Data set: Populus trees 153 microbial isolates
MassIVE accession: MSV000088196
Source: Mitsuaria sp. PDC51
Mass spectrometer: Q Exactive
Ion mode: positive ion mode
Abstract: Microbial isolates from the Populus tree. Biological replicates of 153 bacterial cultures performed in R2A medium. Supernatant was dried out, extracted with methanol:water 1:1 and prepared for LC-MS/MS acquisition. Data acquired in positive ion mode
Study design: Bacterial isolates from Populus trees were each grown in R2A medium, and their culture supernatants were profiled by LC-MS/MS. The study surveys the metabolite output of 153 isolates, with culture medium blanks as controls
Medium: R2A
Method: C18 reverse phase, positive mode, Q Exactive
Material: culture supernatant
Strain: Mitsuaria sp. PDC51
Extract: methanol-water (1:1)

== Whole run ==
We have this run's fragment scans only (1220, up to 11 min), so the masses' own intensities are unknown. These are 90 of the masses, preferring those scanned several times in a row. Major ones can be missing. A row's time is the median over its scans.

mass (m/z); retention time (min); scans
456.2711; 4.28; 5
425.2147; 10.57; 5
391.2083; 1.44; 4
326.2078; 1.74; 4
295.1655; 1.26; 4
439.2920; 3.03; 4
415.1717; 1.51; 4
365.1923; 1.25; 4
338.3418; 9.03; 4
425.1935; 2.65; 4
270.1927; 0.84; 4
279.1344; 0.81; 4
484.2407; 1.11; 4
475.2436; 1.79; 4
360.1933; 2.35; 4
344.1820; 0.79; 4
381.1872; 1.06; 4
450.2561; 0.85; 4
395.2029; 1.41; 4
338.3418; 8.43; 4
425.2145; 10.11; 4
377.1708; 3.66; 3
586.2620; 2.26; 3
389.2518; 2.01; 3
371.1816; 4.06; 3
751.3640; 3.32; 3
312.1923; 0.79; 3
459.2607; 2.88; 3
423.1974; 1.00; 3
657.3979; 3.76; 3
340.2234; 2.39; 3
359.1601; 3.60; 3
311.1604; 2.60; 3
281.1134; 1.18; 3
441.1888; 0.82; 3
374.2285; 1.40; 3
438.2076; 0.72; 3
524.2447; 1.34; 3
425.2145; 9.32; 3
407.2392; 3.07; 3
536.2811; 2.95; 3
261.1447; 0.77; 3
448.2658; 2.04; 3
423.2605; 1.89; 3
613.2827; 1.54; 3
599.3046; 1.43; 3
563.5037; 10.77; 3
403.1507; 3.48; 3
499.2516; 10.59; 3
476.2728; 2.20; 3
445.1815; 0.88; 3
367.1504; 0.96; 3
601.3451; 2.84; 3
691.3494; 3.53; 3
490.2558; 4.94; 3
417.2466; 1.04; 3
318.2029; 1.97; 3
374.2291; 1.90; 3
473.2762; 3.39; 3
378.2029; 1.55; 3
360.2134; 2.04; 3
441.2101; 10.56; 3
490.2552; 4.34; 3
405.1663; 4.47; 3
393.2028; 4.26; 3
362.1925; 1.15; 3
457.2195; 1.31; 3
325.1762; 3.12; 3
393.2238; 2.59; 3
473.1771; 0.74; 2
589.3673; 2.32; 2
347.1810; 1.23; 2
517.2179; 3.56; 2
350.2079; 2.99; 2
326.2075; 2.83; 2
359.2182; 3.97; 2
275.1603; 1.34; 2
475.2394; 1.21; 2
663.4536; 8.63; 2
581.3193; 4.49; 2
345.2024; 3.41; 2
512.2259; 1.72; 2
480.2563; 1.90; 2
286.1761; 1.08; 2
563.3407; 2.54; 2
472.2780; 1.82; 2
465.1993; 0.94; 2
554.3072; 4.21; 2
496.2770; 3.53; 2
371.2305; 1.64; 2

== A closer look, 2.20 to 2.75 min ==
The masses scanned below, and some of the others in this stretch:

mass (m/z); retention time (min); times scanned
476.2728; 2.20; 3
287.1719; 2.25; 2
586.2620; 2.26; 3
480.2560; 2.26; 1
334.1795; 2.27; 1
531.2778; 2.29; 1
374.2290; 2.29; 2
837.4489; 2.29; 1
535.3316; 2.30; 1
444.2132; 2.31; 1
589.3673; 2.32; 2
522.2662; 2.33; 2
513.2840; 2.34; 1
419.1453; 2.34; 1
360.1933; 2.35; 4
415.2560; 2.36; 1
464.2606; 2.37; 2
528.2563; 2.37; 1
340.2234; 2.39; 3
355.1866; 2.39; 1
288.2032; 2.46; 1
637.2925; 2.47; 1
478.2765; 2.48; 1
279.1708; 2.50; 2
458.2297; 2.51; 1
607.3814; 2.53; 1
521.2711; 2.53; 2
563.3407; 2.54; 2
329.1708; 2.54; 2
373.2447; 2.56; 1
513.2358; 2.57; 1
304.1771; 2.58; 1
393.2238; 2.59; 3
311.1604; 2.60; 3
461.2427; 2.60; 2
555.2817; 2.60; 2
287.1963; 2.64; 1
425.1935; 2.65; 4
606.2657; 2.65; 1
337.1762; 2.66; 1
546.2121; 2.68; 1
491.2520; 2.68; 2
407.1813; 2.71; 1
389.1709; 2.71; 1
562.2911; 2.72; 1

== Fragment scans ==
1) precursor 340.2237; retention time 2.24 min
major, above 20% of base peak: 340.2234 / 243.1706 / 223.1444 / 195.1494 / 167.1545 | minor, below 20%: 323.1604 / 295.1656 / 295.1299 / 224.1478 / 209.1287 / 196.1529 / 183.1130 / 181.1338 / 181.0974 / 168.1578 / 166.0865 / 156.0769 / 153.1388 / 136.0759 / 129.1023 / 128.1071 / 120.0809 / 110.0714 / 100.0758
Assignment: Best ion formula, uncertain: C17H30N3O4+. Confidence 0.78.
Peak formulas, by exact mass: 167.1545 C10H19N2+ | 181.1338 C10H17N2O+ | 195.1494 C11H19N2O+ | 209.1287 C11H17N2O2+ | 223.1444 C12H19N2O2+ | 243.1706 C12H23N2O3+ (loss of C5H7NO) | 295.1656 C15H23N2O4+ (loss of C2H7N) | 340.2234 precursor

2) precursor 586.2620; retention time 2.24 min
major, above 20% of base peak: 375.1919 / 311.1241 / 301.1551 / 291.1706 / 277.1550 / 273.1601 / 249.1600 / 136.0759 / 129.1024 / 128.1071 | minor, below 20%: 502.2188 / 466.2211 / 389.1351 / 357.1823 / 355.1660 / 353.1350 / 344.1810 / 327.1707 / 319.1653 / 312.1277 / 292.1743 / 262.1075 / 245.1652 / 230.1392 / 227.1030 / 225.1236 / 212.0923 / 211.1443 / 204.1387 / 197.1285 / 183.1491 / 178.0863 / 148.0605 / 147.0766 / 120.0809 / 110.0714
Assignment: Best ion formula, uncertain: C26H40N3O12+. Confidence 0.55.
Peak formulas, by exact mass: 110.0714 C5H8N3+ | 128.1071 C7H14NO+ | 147.0766 C5H11N2O3+ | 148.0605 C5H10NO4+ | 178.0863 C10H12NO2+ | 183.1491 C10H19N2O+ | 197.1285 C10H17N2O2+ | 204.1387 C13H18NO+ | 211.1443 C11H19N2O2+ | 212.0923 C10H14NO4+ | 225.1236 C11H17N2O3+ | 227.1030 C10H15N2O4+ | 230.1392 C11H20NO4+ | 245.1652 C15H21N2O+ | 249.1600 C14H21N2O2+ | 262.1075 C14H16NO4+ | 273.1601 C16H21N2O2+ | 277.1550 C15H21N2O3+ | 291.1706 C16H23N2O3+ | 301.1551 C17H21N2O3+ | 311.1241 C14H19N2O6+ | 319.1653 C17H23N2O4+ | 327.1707 C19H23N2O3+ | 344.1810 C15H26N3O6+ | 353.1350 C16H21N2O7+ | 357.1823 C20H25N2O4+ | 375.1919 C20H27N2O5+ | 502.2188 C25H32N3O8+

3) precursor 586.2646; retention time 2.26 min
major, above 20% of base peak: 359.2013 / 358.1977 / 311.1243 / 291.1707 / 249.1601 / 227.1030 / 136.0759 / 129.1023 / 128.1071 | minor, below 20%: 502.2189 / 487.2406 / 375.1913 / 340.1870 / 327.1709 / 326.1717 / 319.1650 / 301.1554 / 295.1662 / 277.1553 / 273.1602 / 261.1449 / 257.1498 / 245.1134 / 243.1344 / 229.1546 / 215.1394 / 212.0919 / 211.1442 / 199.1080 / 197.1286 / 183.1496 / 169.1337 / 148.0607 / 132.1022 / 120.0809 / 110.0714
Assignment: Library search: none. No confident formula. Low-mass fragments fit 169.1337 C9H17N2O+, 148.0607 C5H10NO4+, 132.1022 C6H14NO2+, 128.1071 C7H14NO+, 110.0714 C5H8N3+.

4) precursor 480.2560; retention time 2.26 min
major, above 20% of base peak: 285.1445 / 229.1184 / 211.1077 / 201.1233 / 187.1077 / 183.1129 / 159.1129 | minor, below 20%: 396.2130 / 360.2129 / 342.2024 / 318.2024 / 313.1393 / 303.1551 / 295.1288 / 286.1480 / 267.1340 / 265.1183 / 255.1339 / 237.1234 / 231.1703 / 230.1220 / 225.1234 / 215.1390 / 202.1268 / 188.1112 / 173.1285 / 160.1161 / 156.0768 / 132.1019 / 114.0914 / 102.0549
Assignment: Likely formula C20H37N3O10 ([M+H]+, ion C20H38N3O10+). Confidence 0.79.
Peak formulas, by exact mass: 102.0549 C4H8NO2+ | 132.1019 C6H14NO2+ | 159.1129 C7H15N2O2+ | 183.1129 C9H15N2O2+ | 187.1077 C8H15N2O3+ | 201.1233 C9H17N2O3+ | 211.1077 C10H15N2O3+ | 229.1184 C10H17N2O4+ | 231.1703 C11H23N2O3+ | 237.1234 C12H17N2O3+ | 285.1445 C13H21N2O5+ | 303.1551 C13H23N2O6+ | 396.2130 C19H30N3O6+

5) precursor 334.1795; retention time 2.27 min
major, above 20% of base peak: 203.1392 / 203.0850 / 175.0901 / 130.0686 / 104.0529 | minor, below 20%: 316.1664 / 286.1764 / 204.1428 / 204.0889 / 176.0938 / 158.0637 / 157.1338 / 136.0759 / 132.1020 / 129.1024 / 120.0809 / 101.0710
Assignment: Likely formula C14H27N3O4S ([M+H]+, ion C14H28N3O4S+). Confidence 1.00.
Peak formulas, by exact mass: 104.0529 C4H10NS+ | 130.0686 C6H12NS+ | 132.1020 C6H14NO2+ | 157.1338 C8H17N2O+ | 158.0637 C7H12NOS+ | 175.0901 C7H15N2OS+ | 203.0850 C8H15N2O2S+ | 203.1392 C9H19N2O3+

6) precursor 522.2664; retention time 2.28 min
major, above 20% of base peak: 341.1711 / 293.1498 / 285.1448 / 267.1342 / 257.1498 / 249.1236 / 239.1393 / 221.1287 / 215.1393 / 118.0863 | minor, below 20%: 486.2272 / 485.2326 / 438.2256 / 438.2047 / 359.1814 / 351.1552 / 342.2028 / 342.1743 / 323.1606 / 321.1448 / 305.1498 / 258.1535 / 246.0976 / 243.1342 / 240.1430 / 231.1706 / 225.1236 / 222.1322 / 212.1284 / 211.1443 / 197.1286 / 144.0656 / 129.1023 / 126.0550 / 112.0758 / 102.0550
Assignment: Best ion formula, uncertain: C22H40N3O11+. Confidence 0.67.
Peak formulas, by exact mass: 102.0550 C4H8NO2+ | 112.0758 C6H10NO+ | 118.0863 C5H12NO2+ | 126.0550 C6H8NO2+ | 144.0656 C6H10NO3+ | 197.1286 C10H17N2O2+ | 211.1443 C11H19N2O2+ | 212.1284 C11H18NO3+ | 215.1393 C10H19N2O3+ | 221.1287 C12H17N2O2+ | 225.1236 C11H17N2O3+ | 231.1706 C11H23N2O3+ | 239.1393 C12H19N2O3+ | 243.1342 C11H19N2O4+ | 246.0976 C10H16NO6+ | 249.1236 C13H17N2O3+ | 257.1498 C12H21N2O4+ | 267.1342 C13H19N2O4+ | 285.1448 C13H21N2O5+ | 341.1711 C16H25N2O6+ | 359.1814 C16H27N2O7+

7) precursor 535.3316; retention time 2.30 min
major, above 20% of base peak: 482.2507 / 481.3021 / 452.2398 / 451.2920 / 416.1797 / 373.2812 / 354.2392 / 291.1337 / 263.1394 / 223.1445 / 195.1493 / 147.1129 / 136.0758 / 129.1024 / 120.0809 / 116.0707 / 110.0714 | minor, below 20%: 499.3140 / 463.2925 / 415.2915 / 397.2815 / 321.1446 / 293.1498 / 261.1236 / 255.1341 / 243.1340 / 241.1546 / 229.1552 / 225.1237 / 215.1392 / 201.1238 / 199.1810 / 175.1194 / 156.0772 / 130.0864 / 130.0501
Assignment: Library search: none. No confident formula. Low-mass fragments fit 156.0772 C6H10N3O2+, 147.1129 C6H15N2O2+, 130.0864 C6H12NO2+, 130.0501 C5H8NO3+, 116.0707 C5H10NO2+, 110.0714 C5H8N3+.

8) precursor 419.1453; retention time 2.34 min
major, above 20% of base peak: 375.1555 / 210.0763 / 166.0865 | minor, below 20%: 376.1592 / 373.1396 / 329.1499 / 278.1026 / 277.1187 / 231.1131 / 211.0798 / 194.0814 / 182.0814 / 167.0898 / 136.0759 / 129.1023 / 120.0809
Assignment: Best ion formula, uncertain: C20H23N2O8+. Confidence 0.55.
Peak formulas, by exact mass: 166.0865 C9H12NO2+ | 210.0763 C10H12NO4+ | 231.1131 C13H15N2O2+ | 329.1499 C18H21N2O4+ (loss of C2H2O4) | 375.1555 C19H23N2O6+ (loss of CO2)

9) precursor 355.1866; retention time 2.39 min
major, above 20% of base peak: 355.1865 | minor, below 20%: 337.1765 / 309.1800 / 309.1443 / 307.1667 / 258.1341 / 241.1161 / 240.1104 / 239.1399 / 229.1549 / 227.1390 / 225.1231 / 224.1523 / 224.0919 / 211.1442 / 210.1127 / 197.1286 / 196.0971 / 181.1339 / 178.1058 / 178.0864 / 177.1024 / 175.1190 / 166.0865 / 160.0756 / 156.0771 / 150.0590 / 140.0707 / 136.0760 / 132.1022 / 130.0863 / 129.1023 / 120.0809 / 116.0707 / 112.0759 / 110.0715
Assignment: The ion is C17H27N2O6+. Confidence 0.97.
Peak formulas, by exact mass: 112.0759 C6H10NO+ | 116.0707 C5H10NO2+ | 130.0863 C6H12NO2+ | 132.1022 C6H14NO2+ | 140.0707 C7H10NO2+ | 160.0756 C10H10NO+ | 166.0865 C9H12NO2+ | 177.1024 C10H13N2O+ | 178.0864 C10H12NO2+ | 181.1339 C10H17N2O+ | 196.0971 C10H14NO3+ | 197.1286 C10H17N2O2+ | 210.1127 C11H16NO3+ | 211.1442 C11H19N2O2+ | 224.0919 C11H14NO4+ | 224.1523 C12H20N2O2+• | 225.1231 C11H17N2O3+ | 227.1390 C11H19N2O3+ | 229.1549 C11H21N2O3+ | 239.1399 C12H19N2O3+ | 240.1104 C11H16N2O4+• | 258.1341 C12H20NO5+ (loss of C5H7NO) | 307.1667 C16H23N2O4+ (loss of CH4O2) | 309.1443 C15H21N2O5+ (loss of C2H6O) | 309.1800 C16H25N2O4+ (loss of CH2O2) | 337.1765 C17H25N2O5+ (loss of H2O) | 355.1865 precursor

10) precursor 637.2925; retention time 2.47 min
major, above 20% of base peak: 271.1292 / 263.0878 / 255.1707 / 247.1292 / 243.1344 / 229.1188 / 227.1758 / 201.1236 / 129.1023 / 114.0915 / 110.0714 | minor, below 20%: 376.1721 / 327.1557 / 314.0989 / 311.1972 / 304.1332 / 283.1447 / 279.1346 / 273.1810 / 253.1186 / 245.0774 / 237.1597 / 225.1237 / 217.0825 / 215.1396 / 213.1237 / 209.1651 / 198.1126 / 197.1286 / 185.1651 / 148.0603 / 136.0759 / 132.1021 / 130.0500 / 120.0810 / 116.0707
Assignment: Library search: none. No confident formula. Low-mass fragments fit 132.1021 C6H14NO2+, 130.0500 C5H8NO3+, 116.0707 C5H10NO2+, 114.0915 C6H12NO+, 110.0714 C5H8N3+.

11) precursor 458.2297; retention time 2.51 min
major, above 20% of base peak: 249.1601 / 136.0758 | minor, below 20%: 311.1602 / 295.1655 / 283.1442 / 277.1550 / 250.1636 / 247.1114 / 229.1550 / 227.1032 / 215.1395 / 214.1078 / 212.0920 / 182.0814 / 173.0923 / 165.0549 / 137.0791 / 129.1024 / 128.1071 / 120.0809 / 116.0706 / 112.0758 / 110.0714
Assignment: Likely formula C24H31N3O6 ([M+H]+, ion C24H32N3O6+). Confidence 0.99. Class: Polypeptides.
Peak formulas, by exact mass: 182.0814 C9H12NO3+ | 212.0920 C10H14NO4+ | 229.1550 C11H21N2O3+ | 249.1601 C14H21N2O2+ | 277.1550 C15H21N2O3+ | 283.1442 C17H19N2O2+ | 295.1655 C15H23N2O4+

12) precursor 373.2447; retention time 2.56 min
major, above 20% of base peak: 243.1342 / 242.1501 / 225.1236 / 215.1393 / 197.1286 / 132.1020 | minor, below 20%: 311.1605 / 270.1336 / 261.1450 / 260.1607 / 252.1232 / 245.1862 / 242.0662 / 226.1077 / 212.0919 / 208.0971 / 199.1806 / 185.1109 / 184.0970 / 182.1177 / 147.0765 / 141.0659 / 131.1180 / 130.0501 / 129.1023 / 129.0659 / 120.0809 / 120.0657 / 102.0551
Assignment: Likely formula C17H32N4O5 ([M+H]+, ion C17H33N4O5+). Confidence 0.98.
Peak formulas, by exact mass: 102.0551 C4H8NO2+ | 131.1180 C6H15N2O+ | 132.1020 C6H14NO2+ | 184.0970 C9H14NO3+ | 197.1286 C10H17N2O2+ | 199.1806 C11H23N2O+ | 212.0919 C10H14NO4+ | 215.1393 C10H19N2O3+ | 225.1236 C11H17N2O3+ | 226.1077 C11H16NO4+ | 242.1501 C11H20N3O3+ | 243.1342 C11H19N2O4+ | 245.1862 C12H25N2O3+ | 260.1607 C11H22N3O4+

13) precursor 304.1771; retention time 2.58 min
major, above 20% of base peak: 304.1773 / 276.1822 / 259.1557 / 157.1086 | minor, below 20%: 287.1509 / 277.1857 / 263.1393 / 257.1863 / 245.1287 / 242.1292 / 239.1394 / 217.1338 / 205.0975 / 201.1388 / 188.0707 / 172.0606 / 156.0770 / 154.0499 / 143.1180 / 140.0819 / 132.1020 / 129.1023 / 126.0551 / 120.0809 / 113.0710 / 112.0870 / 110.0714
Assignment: Tentatively N=C(N)NCCCC1NC(=O)C(Cc2ccccc2)NC1=O or a related isomer (C15H21N5O2, [M+H]+). Confidence 0.57.
Peak formulas, by exact mass: 110.0714 C5H8N3+ | 112.0870 C5H10N3+ | 113.0710 C5H9N2O+ | 132.1020 C6H14NO2+ | 143.1180 C7H15N2O+ | 156.0770 C6H10N3O2+ | 157.1086 C6H13N4O+ | 188.0707 C11H10NO2+ | 205.0975 C11H13N2O2+ (loss of C4H9N3) | 217.1338 C13H17N2O+ (loss of C2H5N3O) | 245.1287 C14H17N2O2+ (loss of CH5N3) | 259.1557 C14H19N4O+ (loss of CH3NO) | 276.1822 C14H22N5O+ (loss of CO) | 287.1509 C15H19N4O2+ (loss of NH3) | 304.1773 precursor

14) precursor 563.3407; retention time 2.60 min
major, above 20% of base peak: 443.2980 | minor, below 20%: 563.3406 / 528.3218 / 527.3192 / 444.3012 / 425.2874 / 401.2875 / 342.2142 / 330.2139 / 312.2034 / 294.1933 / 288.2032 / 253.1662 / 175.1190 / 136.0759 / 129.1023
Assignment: Formula only (level 4): C24H46N6O9, [M+H]+.
Peak formulas, by exact mass: 253.1662 C12H21N4O2+ | 288.2032 C12H26N5O3+ | 312.2034 C14H26N5O3+ | 330.2139 C14H28N5O4+ | 401.2875 C18H37N6O4+ | 527.3192 C24H43N6O7+ (loss of 2 H2O) | 563.3406 precursor

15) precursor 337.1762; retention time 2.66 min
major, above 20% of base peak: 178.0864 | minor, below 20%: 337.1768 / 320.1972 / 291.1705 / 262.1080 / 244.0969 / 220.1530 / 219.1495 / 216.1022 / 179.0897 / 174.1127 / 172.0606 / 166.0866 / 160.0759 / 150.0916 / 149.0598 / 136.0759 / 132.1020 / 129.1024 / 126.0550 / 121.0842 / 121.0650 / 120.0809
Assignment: The ion is C17H25N2O5+. Confidence 0.98. Class: Carboxylic acids and derivatives.
Peak formulas, by exact mass: 121.0650 C8H9O+ | 150.0916 C9H12NO+ | 160.0759 C10H10NO+ | 172.0606 C7H10NO4+ | 174.1127 C8H16NO3+ | 178.0864 C10H12NO2+ | 216.1022 C13H14NO2+ | 219.1495 C13H19N2O+ | 262.1080 C14H16NO4+ (loss of C3H9NO) | 291.1705 C16H23N2O3+ (loss of CH2O2) | 337.1768 precursor

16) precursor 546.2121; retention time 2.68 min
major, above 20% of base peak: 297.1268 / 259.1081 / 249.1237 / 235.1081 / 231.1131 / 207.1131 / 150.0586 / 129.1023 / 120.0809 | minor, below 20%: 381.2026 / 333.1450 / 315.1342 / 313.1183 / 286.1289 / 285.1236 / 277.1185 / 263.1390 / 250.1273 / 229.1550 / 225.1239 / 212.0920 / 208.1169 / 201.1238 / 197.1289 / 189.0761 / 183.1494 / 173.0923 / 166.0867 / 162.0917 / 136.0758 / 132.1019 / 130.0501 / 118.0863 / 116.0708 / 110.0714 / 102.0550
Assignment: Likely formula C23H35N3O10S ([M+H]+, ion C23H36N3O10S+). Confidence 0.84.
Peak formulas, by exact mass: 102.0550 C4H8NO2+ | 110.0714 C5H8N3+ | 116.0708 C5H10NO2+ | 118.0863 C5H12NO2+ | 130.0501 C5H8NO3+ | 132.1019 C6H14NO2+ | 150.0586 C5H12NO2S+ | 162.0917 C10H12NO+ | 166.0867 C9H12NO2+ | 173.0923 C7H13N2O3+ | 183.1494 C10H19N2O+ | 189.0761 C8H13O5+ | 197.1289 C10H17N2O2+ | 201.1238 C9H17N2O3+ | 207.1131 C11H15N2O2+ | 212.0920 C10H14NO4+ | 225.1239 C11H17N2O3+ | 229.1550 C11H21N2O3+ | 231.1131 C13H15N2O2+ | 235.1081 C12H15N2O3+ | 249.1237 C13H17N2O3+ | 259.1081 C14H15N2O3+ | 263.1390 C14H19N2O3+ | 277.1185 C14H17N2O4+ | 285.1236 C16H17N2O3+ | 286.1289 C13H20NO6+ | 315.1342 C17H19N2O4+ | 333.1450 C17H21N2O5+ | 381.2026 C19H29N2O6+

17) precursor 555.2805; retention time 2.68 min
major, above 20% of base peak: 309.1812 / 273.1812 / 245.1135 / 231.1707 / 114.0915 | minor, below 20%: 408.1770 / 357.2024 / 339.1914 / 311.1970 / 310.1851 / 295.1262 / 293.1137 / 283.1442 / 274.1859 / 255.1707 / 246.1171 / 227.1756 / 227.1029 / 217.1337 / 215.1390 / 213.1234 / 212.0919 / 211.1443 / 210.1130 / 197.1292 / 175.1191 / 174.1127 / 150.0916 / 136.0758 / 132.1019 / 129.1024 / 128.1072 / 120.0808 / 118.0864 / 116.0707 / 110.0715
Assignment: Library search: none. No confident formula. Low-mass fragments fit 174.1127 C8H16NO3+, 132.1019 C6H14NO2+, 114.0915 C6H12NO+, 110.0715 C5H8N3+.

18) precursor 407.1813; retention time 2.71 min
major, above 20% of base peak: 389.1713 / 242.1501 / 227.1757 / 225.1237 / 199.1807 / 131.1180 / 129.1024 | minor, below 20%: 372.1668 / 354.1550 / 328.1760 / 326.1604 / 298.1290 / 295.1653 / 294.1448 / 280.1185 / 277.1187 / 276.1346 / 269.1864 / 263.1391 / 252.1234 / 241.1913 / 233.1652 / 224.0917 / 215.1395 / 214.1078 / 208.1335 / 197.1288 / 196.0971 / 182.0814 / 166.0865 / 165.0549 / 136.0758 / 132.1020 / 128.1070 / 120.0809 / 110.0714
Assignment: Best ion formula, uncertain: C20H27N2O7+. Confidence 0.55.
Peak formulas, by exact mass: 128.1070 C7H14NO+ | 131.1180 C6H15N2O+ | 132.1020 C6H14NO2+ | 165.0549 C9H9O3+ | 166.0865 C9H12NO2+ | 182.0814 C9H12NO3+ | 196.0971 C10H14NO3+ | 197.1288 C10H17N2O2+ | 208.1335 C12H18NO2+ | 214.1078 C10H16NO4+ | 215.1395 C10H19N2O3+ | 224.0917 C11H14NO4+ | 225.1237 C11H17N2O3+ | 227.1757 C12H23N2O2+ | 233.1652 C14H21N2O+ | 252.1234 C13H18NO4+ | 263.1391 C14H19N2O3+ | 277.1187 C14H17N2O4+ | 280.1185 C14H18NO5+ | 295.1653 C15H23N2O4+ | 298.1290 C14H20NO6+ | 326.1604 C16H24NO6+ (loss of C4H3NO) | 354.1550 C17H24NO7+ (loss of C3H3N) | 389.1713 C20H25N2O6+ (loss of H2O)

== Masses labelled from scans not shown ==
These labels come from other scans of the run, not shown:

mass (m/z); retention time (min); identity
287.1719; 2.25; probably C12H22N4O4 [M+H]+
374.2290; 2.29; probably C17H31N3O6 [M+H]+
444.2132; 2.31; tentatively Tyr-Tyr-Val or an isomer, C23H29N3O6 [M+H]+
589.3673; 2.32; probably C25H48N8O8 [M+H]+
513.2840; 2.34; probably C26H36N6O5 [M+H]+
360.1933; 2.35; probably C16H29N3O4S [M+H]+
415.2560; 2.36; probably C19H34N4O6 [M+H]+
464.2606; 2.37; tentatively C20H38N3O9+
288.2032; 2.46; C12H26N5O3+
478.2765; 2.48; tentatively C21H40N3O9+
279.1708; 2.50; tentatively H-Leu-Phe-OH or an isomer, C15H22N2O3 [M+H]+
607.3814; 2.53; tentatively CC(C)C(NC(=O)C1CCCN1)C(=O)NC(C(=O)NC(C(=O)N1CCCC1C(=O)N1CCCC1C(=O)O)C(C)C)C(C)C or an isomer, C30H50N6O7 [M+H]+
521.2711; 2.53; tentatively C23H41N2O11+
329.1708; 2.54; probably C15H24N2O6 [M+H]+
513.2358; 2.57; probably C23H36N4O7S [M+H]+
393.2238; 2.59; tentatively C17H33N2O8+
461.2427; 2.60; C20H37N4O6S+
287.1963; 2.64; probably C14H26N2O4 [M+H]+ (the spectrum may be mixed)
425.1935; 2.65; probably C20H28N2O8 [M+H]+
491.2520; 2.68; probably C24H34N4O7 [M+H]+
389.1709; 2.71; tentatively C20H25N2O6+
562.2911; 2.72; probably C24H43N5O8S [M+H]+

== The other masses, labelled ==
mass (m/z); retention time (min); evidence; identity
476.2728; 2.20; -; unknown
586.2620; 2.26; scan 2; tentatively C26H40N3O12+
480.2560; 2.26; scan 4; probably C20H37N3O10 [M+H]+
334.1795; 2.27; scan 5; probably C14H27N3O4S [M+H]+
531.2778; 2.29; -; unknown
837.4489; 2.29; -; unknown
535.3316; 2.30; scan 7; unknown
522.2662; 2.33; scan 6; tentatively C22H40N3O11+
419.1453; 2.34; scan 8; tentatively C20H23N2O8+
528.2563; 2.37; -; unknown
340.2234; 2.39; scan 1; tentatively C17H30N3O4+
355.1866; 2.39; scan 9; C17H27N2O6+
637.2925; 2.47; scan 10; unknown
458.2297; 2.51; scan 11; probably C24H31N3O6 [M+H]+
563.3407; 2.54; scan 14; probably C24H46N6O9 [M+H]+
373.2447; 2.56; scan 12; probably C17H32N4O5 [M+H]+
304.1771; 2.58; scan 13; tentatively N=C(N)NCCCC1NC(=O)C(Cc2ccccc2)NC1=O or an isomer, C15H21N5O2 [M+H]+
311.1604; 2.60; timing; probably [M+H-H2O]+ of the molecule that gives 329.1708 (C15H24N2O6)
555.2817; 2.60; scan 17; unknown
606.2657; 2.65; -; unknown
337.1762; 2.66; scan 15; C17H25N2O5+
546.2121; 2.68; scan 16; probably C23H35N3O10S [M+H]+
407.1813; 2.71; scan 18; tentatively C20H27N2O7+

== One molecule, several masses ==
- At 2.54 min, 2 masses probably come from one molecule, C15H24N2O6: 329.1708 [M+H]+ and 311.1604 [M+H-H2O]+.